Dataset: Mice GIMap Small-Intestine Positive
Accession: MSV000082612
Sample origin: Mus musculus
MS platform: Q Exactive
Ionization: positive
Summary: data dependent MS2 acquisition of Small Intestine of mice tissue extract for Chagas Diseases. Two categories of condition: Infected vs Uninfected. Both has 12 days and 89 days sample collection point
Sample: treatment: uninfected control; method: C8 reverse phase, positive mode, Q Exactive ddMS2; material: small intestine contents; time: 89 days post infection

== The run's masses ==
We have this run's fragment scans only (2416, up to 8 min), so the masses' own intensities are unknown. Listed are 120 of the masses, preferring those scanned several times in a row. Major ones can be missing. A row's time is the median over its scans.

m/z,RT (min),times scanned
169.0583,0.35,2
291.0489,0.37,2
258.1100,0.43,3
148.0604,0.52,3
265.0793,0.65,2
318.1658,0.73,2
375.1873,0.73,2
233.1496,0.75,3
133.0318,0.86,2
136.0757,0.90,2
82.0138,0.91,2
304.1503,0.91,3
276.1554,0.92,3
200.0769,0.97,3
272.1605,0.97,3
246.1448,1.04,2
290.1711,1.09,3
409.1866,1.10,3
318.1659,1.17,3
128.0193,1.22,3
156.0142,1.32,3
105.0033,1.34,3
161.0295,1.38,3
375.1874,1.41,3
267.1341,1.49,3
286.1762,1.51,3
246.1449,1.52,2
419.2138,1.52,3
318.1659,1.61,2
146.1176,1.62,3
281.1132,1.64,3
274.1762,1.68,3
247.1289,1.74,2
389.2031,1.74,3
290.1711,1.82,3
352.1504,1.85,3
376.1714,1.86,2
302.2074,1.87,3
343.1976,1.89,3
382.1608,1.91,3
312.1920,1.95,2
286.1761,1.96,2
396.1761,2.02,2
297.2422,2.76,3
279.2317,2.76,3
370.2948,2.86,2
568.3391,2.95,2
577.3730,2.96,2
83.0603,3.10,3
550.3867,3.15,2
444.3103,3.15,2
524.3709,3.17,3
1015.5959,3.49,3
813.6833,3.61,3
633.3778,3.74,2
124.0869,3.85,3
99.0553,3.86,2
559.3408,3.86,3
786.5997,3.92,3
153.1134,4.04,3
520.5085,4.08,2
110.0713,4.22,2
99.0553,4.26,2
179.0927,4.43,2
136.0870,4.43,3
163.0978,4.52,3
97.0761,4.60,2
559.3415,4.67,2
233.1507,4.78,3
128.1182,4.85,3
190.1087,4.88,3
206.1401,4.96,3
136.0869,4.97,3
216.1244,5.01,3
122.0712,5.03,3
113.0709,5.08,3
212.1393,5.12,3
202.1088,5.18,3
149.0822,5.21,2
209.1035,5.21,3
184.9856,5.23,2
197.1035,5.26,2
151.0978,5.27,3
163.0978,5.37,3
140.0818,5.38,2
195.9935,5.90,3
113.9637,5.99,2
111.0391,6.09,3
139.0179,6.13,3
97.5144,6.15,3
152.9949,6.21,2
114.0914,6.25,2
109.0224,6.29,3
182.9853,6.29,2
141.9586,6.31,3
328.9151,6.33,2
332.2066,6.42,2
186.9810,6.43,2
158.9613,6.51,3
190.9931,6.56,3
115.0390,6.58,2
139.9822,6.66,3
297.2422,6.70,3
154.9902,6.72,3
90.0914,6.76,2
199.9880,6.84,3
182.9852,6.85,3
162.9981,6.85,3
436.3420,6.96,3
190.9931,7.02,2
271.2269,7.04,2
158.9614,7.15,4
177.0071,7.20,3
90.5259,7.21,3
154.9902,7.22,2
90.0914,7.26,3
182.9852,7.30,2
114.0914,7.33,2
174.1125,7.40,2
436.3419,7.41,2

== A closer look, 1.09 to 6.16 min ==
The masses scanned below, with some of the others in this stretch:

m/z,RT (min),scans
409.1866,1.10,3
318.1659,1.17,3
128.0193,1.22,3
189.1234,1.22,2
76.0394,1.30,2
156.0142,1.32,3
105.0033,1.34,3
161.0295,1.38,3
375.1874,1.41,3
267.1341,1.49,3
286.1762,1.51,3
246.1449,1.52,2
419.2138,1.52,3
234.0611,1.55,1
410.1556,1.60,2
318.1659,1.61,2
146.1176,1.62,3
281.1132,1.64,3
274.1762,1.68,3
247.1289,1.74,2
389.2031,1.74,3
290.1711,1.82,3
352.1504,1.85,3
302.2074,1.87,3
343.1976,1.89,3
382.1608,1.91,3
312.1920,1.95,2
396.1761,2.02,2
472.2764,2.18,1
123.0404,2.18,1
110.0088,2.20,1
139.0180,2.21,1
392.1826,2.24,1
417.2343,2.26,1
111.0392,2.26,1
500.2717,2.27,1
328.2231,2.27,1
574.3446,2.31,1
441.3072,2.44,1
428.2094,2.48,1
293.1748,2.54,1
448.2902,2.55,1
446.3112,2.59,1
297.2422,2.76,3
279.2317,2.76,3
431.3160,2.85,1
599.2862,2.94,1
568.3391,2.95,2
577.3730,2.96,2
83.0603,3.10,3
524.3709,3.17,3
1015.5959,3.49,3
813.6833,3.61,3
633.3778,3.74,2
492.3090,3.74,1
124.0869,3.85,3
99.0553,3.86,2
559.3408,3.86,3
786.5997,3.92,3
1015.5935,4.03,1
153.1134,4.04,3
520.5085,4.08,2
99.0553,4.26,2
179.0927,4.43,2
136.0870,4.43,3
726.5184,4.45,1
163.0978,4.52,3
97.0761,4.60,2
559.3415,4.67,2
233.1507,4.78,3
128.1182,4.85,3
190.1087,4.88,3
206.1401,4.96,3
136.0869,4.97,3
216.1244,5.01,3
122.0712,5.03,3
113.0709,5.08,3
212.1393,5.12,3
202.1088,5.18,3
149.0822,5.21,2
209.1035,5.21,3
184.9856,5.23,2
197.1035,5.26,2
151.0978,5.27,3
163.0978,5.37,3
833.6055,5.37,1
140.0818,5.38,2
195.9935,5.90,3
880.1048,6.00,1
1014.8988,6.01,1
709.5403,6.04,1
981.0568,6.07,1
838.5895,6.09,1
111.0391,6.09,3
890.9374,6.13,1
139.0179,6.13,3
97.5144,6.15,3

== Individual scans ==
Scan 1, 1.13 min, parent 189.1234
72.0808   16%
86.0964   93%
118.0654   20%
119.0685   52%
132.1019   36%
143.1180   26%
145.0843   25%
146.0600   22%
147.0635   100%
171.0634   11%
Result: Composition C8H17N2O3+; not identified further.

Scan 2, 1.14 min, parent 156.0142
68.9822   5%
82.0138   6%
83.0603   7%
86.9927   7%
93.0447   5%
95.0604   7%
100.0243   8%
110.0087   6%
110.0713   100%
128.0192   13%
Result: Reads as magnesium adduct ion (MgC4H6NO4+).

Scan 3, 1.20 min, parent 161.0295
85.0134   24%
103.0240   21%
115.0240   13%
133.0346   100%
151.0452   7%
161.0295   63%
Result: Reads as magnesium adduct ion (MgC4H9O5+).

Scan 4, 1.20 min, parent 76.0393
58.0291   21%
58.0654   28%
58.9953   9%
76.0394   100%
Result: Likely formula C2H5NO2 ([M+H]+, ion C2H6NO2+).

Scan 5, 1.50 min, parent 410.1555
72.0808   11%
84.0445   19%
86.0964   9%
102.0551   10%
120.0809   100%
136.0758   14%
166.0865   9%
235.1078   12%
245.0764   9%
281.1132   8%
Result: Tentatively Phe-Asp-Glu, NC(Cc1ccccc1)C(=O)NC(CC(=O)O)C(=O)NC(CCC(=O)O)C(=O)O or a related isomer (C18H23N3O8, [M+H]+).
Peak formulas, by exact mass: 72.0808: C4H10N+; 84.0445: C4H6NO+; 86.0964: C5H12N+; 102.0551: C4H8NO2+; 120.0809: C8H10N+; 136.0758: C8H10NO+; 166.0865: C9H12NO2+; 235.1078: C12H15N2O3+; 245.0764: C9H13N2O6+; 281.1132: C13H17N2O5+
Chance of each structure for C18H23N3O8 [M+H]+: Phe-Asp-Glu, NC(Cc1ccccc1)C(=O)NC(CC(=O)O)C(=O)NC(CCC(=O)O)C(=O)O: 14%; not listed: 86%

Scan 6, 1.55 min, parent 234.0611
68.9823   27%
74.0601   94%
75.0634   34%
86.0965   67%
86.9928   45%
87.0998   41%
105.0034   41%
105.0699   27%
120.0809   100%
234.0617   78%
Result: Fragments with one fitting formula: 74.0601 C3H8NO+. Formula candidates: C8H12NO7+ 0.82. The first would be C8H11NO7 as [M+H]+.

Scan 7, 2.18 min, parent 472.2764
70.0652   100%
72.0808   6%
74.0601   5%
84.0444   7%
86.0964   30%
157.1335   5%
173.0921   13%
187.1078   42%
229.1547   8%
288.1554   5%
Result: Likely formula C21H37N5O7 ([M+H]+, ion C21H38N5O7+). Likely class: Polypeptides.
Peak formulas, by exact mass: 70.0652: C4H8N+; 72.0808: C4H10N+; 74.0601: C3H8NO+; 84.0444: C4H6NO+; 86.0964: C5H12N+; 157.1335: C8H17N2O+; 173.0921: C7H13N2O3+; 187.1078: C8H15N2O3+; 229.1547: C11H21N2O3+; 288.1554: C12H22N3O5+

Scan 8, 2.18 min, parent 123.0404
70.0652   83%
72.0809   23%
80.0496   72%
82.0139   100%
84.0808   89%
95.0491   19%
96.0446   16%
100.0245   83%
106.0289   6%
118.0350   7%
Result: Reads as magnesium adduct ion (MgC4H7N2O+). A better scan would help confirm this.

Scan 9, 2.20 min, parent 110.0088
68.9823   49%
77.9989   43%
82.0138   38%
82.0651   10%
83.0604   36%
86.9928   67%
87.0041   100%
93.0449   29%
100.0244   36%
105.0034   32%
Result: Reads as magnesium adduct ion (MgC3H4NO2+).

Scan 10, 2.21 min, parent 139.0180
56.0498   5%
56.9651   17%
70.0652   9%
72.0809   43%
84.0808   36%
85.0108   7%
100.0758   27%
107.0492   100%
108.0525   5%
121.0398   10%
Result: Likely inorganic or metal-containing ion. A better scan would help confirm this.

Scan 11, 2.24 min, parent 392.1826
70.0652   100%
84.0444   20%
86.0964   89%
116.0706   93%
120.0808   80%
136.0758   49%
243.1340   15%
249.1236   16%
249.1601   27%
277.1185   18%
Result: Fragments with one fitting formula: 136.0758 C8H10NO+, 120.0808 C8H10N+, 116.0706 C5H10NO2+, 86.0964 C5H12N+, 84.0444 C4H6NO+, 70.0652 C4H8N+. Formula candidates: C19H26N3O6+ 0.14.

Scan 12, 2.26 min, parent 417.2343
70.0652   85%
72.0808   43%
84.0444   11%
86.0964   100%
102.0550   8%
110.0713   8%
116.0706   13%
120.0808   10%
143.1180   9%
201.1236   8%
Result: Likely formula C18H32N4O7 ([M+H]+, ion C18H33N4O7+).
Peak formulas, by exact mass: 70.0652: C4H8N+; 72.0808: C4H10N+; 84.0444: C4H6NO+; 86.0964: C5H12N+; 102.0550: C4H8NO2+; 110.0713: C5H8N3+; 116.0706: C5H10NO2+; 120.0808: C8H10N+; 143.1180: C7H15N2O+; 201.1236: C9H17N2O3+

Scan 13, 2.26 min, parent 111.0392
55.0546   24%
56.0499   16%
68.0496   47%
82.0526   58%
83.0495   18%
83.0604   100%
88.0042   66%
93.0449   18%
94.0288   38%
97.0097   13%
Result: No annotation.

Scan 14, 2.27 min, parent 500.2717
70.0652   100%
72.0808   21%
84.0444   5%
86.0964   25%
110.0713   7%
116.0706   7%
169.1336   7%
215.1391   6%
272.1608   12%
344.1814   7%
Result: Best ion formula, uncertain: C22H38N5O8+.
Peak formulas, by exact mass: 70.0652: C4H8N+; 72.0808: C4H10N+; 84.0444: C4H6NO+; 86.0964: C5H12N+; 110.0713: C5H8N3+; 116.0706: C5H10NO2+; 169.1336: C9H17N2O+; 215.1391: C10H19N2O3+; 272.1608: C12H22N3O4+; 344.1814: C15H26N3O6+

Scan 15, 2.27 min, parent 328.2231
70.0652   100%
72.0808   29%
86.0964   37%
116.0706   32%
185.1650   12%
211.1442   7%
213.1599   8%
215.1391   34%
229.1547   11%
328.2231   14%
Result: Likely formula C16H29N3O4 ([M+H]+, ion C16H30N3O4+). Likely class: Carboxylic acids and derivatives.
Peak formulas, by exact mass: 70.0652: C4H8N+; 72.0808: C4H10N+; 86.0964: C5H12N+; 116.0706: C5H10NO2+; 185.1650: C10H21N2O+; 211.1442: C11H19N2O2+; 213.1599: C11H21N2O2+; 215.1391: C10H19N2O3+; 229.1547: C11H21N2O3+ (C5H9NO lost); 328.2231: precursor
Chance of each structure for C16H29N3O4 [M+H]+: Ile-Val-Pro, CCC(C)C(N)C(=O)NC(C(=O)N1CCCC1C(=O)O)C(C)C: 14%; Leu-Val-Pro, CC(C)CC(N)C(=O)NC(C(=O)N1CCCC1C(=O)O)C(C)C: 6%; Val-Ile-Pro, CCC(C)C(NC(=O)C(N)C(C)C)C(=O)N1CCCC1C(=O)O: 6%; not listed: 74%

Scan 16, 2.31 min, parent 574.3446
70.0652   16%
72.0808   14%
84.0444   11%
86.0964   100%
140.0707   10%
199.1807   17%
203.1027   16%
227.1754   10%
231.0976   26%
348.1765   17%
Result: Likely formula C26H47N5O9 ([M+H]+, ion C26H48N5O9+).
Peak formulas, by exact mass: 70.0652: C4H8N+; 72.0808: C4H10N+; 84.0444: C4H6NO+; 86.0964: C5H12N+; 140.0707: C7H10NO2+; 199.1807: C11H23N2O+; 203.1027: C8H15N2O4+; 227.1754: C12H23N2O2+; 231.0976: C9H15N2O5+; 348.1765: C14H26N3O7+

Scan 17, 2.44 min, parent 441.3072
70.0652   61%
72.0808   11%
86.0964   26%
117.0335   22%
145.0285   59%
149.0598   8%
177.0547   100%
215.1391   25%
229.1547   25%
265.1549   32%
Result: Likely formula C22H40N4O5 ([M+H]+, ion C22H41N4O5+). A better scan would help confirm this.
Peak formulas, by exact mass: 70.0652: C4H8N+; 72.0808: C4H10N+; 86.0964: C5H12N+; 117.0335: C8H5O+; 145.0285: C9H5O2+; 149.0598: C9H9O2+; 177.0547: C10H9O3+; 215.1391: C10H19N2O3+; 229.1547: C11H21N2O3+; 265.1549: C14H21N2O3+

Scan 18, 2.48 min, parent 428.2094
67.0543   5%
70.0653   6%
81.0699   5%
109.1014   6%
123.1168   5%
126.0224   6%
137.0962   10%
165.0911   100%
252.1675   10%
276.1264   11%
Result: Likely formula C21H33NO6S ([M+H]+, ion C21H34NO6S+). Likely class: Benzopyrans.
Peak formulas, by exact mass: 67.0543: C5H7+; 70.0653: C4H8N+; 81.0699: C6H9+; 109.1014: C8H13+; 123.1168: C9H15+; 126.0224: C2H8NO3S+; 137.0962: C9H13O+; 165.0911: C10H13O2+; 276.1264: C12H22NO4S+
Chance of each structure for C21H33NO6S [M+H]+: Cc1c(C)c2c(c(C)c1O)CCC(C)(CCCC(C)C(=O)NCCS(=O)(=O)O)O2 (in silico): 18%; not listed: 82%

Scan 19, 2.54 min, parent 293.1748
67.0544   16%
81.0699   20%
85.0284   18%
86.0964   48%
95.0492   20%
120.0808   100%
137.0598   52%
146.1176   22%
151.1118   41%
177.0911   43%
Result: Fragments with one fitting formula: 151.1118 C10H15O+, 146.1176 C7H16NO2+, 137.0598 C8H9O2+, 120.0808 C8H10N+, 95.0492 C6H7O+, 86.0964 C5H12N+, 85.0284 C4H5O2+, 81.0699 C6H9+, 67.0544 C5H7+.

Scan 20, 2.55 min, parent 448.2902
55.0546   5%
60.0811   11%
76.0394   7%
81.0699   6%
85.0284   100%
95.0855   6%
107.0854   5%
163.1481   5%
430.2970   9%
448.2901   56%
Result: Best ion formula, uncertain: C22H42NO8+.
Peak formulas, by exact mass: 55.0546: C4H7+; 60.0811: C3H10N+; 76.0394: C2H6NO2+; 81.0699: C6H9+; 85.0284: C4H5O2+; 95.0855: C7H11+; 107.0854: C8H11+; 163.1481: C12H19+; 448.2901: precursor

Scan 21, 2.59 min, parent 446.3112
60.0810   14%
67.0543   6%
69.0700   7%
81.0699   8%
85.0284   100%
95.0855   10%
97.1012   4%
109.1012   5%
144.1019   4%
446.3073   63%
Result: Formula candidates: C23H44NO7+ 0.88. Assuming C23H44NO7+: assigned ions: 109.1012 C8H13+, 97.1012 C7H13+, 95.0855 C7H11+, 85.0284 C4H5O2+, 81.0699 C6H9+, 69.0700 C5H9+, 67.0543 C5H7+.

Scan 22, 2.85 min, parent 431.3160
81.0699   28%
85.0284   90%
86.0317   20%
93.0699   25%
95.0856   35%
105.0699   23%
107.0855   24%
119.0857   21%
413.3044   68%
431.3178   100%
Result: Best ion formula, uncertain: C27H43O4+.
Peak formulas, by exact mass: 81.0699: C6H9+; 85.0284: C4H5O2+; 93.0699: C7H9+; 95.0856: C7H11+; 105.0699: C8H9+; 107.0855: C8H11+; 119.0857: C9H11+; 413.3044: C27H41O3+ (H2O lost); 431.3178: precursor

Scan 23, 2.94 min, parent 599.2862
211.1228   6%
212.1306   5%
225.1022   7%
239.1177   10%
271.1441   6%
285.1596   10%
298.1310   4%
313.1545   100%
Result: Likely formula C34H38N4O6 ([M+H]+, ion C34H39N4O6+). Likely class: Tetrapyrroles and derivatives.
Peak formulas, by exact mass: 211.1228: C14H15N2+; 225.1022: C14H13N2O+; 239.1177: C15H15N2O+; 271.1441: C16H19N2O2+; 285.1596: C17H21N2O2+; 313.1545: C18H21N2O3+
Chance of each structure for C34H38N4O6 [M+H]+: C=CC1=C(C)C(=Cc2[nH]c(Cc3[nH]c(C=C4NC(=O)C(C)=C4C=C)c(C)c3CCC(=O)O)c(CCC(=O)OC)c2C)NC1=O: 11%; C=CC1=C(C)C(=O)NC1=Cc1[nH]c(C(C)c2[nH]c(C=C3NC(=O)C(C)=C3C=C)c(C)c2CCC(=O)O)c(CCC(=O)O)c1C: 8%; C=CC1=C(C)C(=Cc2[nH]c(Cc3[nH]c(C=C4NC(=O)C(C)=C4C=C)c(C)c3CCC(=O)OC)c(CCC(=O)O)c2C)NC1=O: 8%; C=CC1=C(C)C(=Cc2[nH]c(Cc3[nH]c(C=C4NC(=O)C(C=C)=C4C)c(C)c3CCC(=O)OC)c(CCC(=O)O)c2C)NC1=O: 6%; C=CC1=C(C)C(=O)NC1=Cc1[nH]c(Cc2[nH]c(C=C3NC(=O)C(C)=C3C=C)c(C)c2CCC(=O)OC)c(CCC(=O)O)c1C: 4%; not listed: 63%

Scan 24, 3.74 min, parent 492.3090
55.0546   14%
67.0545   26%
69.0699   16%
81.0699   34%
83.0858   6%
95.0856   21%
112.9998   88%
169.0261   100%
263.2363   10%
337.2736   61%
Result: Best ion formula, uncertain: C24H47NO7P+. This ion alone may not settle the call.
Peak formulas, by exact mass: 55.0546: C4H7+; 67.0545: C5H7+; 69.0699: C5H9+; 81.0699: C6H9+; 83.0858: C6H11+; 95.0856: C7H11+; 112.9998: CH6O4P+; 169.0261: C4H10O5P+; 263.2363: C18H31O+; 337.2736: C21H37O3+

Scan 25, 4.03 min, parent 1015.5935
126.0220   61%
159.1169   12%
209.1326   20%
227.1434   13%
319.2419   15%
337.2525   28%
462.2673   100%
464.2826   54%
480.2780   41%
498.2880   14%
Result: Fragments with one fitting formula: 159.1169 C12H15+.

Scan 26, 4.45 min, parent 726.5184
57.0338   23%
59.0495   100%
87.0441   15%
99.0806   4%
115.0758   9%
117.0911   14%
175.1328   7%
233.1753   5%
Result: Fragments with one fitting formula: 117.0911 C6H13O2+, 115.0758 C6H11O2+, 87.0441 C4H7O2+, 59.0495 C3H7O+, 57.0338 C3H5O+.

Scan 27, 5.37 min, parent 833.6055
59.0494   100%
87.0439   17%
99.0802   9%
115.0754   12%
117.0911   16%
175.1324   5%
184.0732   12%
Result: Fragments with one fitting formula: 117.0911 C6H13O2+, 115.0754 C6H11O2+, 99.0802 C6H11O+, 87.0439 C4H7O2+, 59.0494 C3H7O+.

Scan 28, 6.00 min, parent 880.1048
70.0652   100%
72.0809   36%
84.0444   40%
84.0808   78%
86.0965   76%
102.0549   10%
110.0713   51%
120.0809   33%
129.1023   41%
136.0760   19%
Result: Fragments with one fitting formula: 136.0760 C8H10NO+, 129.1023 C6H13N2O+, 120.0809 C8H10N+, 110.0713 C5H8N3+, 102.0549 C4H8NO2+, 86.0965 C5H12N+, 84.0808 C5H10N+, 84.0444 C4H6NO+, 72.0809 C4H10N+, 70.0652 C4H8N+.

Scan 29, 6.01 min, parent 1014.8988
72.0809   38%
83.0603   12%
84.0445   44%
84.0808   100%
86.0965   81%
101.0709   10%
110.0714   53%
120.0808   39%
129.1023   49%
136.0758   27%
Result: Fragments with one fitting formula: 136.0758 C8H10NO+, 129.1023 C6H13N2O+, 120.0808 C8H10N+, 110.0714 C5H8N3+, 101.0709 C4H9N2O+, 86.0965 C5H12N+, 84.0808 C5H10N+, 84.0445 C4H6NO+, 83.0603 C4H7N2+, 72.0809 C4H10N+.

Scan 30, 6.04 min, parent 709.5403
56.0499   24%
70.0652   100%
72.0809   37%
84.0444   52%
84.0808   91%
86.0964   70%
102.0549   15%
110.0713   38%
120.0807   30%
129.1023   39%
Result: Fragments with one fitting formula: 129.1023 C6H13N2O+, 120.0807 C8H10N+, 110.0713 C5H8N3+, 102.0549 C4H8NO2+, 86.0964 C5H12N+, 84.0808 C5H10N+, 84.0444 C4H6NO+, 72.0809 C4H10N+, 70.0652 C4H8N+, 56.0499 C3H6N+.

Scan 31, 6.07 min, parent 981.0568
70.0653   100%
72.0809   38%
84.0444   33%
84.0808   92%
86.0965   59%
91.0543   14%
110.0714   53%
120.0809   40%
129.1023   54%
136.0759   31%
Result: Fragments with one fitting formula: 136.0759 C8H10NO+, 129.1023 C6H13N2O+, 120.0809 C8H10N+, 110.0714 C5H8N3+, 91.0543 C7H7+, 86.0965 C5H12N+, 84.0808 C5H10N+, 84.0444 C4H6NO+, 72.0809 C4H10N+, 70.0653 C4H8N+.

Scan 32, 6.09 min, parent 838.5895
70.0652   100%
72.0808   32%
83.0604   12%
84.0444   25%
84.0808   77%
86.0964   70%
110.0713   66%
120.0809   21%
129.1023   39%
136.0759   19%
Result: Fragments with one fitting formula: 136.0759 C8H10NO+, 129.1023 C6H13N2O+, 120.0809 C8H10N+, 110.0713 C5H8N3+, 86.0964 C5H12N+, 84.0808 C5H10N+, 84.0444 C4H6NO+, 83.0604 C4H7N2+, 72.0808 C4H10N+, 70.0652 C4H8N+.

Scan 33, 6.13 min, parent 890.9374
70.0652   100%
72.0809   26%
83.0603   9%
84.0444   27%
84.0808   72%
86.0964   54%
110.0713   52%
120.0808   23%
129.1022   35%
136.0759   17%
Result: Fragments with one fitting formula: 136.0759 C8H10NO+, 129.1022 C6H13N2O+, 120.0808 C8H10N+, 110.0713 C5H8N3+, 86.0964 C5H12N+, 84.0808 C5H10N+, 84.0444 C4H6NO+, 83.0603 C4H7N2+, 72.0809 C4H10N+, 70.0652 C4H8N+.

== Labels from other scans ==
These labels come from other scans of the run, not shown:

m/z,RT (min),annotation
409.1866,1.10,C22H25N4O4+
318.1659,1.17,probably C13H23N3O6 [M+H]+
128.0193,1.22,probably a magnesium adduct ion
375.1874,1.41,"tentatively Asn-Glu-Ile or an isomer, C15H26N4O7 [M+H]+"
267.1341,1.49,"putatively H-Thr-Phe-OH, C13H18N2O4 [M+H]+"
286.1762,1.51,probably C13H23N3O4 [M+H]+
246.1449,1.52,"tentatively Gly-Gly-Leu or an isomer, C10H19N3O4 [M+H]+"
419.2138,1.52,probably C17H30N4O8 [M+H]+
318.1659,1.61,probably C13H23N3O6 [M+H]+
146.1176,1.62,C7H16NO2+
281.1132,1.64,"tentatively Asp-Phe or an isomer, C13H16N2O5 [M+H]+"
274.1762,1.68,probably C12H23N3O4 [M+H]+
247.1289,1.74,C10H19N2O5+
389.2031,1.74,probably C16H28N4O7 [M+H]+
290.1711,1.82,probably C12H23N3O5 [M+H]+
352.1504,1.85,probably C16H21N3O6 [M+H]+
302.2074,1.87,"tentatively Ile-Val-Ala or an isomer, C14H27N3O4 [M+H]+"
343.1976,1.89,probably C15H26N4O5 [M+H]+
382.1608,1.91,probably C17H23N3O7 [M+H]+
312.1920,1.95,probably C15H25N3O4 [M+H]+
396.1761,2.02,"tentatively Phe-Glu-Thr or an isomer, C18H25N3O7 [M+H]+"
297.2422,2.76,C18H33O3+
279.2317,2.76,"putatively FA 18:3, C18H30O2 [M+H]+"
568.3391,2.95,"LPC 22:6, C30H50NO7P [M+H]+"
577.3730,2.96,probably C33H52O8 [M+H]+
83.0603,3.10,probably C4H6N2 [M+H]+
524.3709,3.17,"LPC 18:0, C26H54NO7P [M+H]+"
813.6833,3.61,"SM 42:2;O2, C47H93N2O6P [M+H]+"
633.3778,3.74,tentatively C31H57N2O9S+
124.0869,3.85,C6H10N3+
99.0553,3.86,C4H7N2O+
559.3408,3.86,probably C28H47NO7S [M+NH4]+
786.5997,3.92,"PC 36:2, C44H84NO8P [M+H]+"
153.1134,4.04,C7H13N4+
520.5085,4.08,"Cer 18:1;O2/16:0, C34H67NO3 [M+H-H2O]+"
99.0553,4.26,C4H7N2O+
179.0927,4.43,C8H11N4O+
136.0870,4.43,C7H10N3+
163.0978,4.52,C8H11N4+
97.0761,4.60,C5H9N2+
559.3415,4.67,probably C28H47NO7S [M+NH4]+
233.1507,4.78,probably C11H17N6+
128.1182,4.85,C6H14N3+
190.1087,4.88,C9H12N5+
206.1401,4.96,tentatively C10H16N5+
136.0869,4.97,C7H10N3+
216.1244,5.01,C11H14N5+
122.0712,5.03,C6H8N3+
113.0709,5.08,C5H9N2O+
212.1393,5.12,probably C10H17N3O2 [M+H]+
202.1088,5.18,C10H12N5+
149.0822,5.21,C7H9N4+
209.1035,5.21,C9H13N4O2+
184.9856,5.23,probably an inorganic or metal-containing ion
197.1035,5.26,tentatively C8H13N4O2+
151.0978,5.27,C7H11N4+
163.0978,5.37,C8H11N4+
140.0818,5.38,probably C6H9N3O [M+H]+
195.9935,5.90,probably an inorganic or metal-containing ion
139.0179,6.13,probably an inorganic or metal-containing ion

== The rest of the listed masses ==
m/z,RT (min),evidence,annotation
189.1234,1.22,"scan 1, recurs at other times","probably C8H17N2O3+ (perhaps background, or a peak's tail)"
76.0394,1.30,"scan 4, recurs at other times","probably C2H5NO2 [M+H]+ (perhaps background, or a peak's tail)"
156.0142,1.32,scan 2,probably a magnesium adduct ion
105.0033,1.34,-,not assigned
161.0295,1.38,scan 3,probably a magnesium adduct ion
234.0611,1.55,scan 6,not assigned
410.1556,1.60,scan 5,"tentatively Phe-Asp-Glu or an isomer, C18H23N3O8 [M+H]+"
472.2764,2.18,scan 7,probably C21H37N5O7 [M+H]+
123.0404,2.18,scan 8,probably a magnesium adduct ion
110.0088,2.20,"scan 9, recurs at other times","probably a magnesium adduct ion (perhaps background, or a peak's tail)"
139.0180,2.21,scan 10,probably an inorganic or metal-containing ion
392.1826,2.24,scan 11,not assigned
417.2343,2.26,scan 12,probably C18H32N4O7 [M+H]+
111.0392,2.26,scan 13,not assigned
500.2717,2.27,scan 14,tentatively C22H38N5O8+
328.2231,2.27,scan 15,probably C16H29N3O4 [M+H]+
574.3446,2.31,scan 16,probably C26H47N5O9 [M+H]+
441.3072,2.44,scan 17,probably C22H40N4O5 [M+H]+
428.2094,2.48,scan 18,probably C21H33NO6S [M+H]+
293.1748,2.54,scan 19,not assigned
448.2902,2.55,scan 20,tentatively C22H42NO8+
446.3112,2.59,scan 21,not assigned
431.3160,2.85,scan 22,tentatively C27H43O4+
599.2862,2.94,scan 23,probably C34H38N4O6 [M+H]+
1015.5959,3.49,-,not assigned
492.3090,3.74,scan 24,tentatively C24H47NO7P+
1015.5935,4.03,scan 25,not assigned
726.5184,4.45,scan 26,not assigned
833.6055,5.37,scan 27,not assigned
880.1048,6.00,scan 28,not assigned
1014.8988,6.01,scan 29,not assigned
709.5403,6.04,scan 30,not assigned
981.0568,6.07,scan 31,not assigned
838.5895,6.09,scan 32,not assigned
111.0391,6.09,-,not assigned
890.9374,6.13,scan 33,not assigned
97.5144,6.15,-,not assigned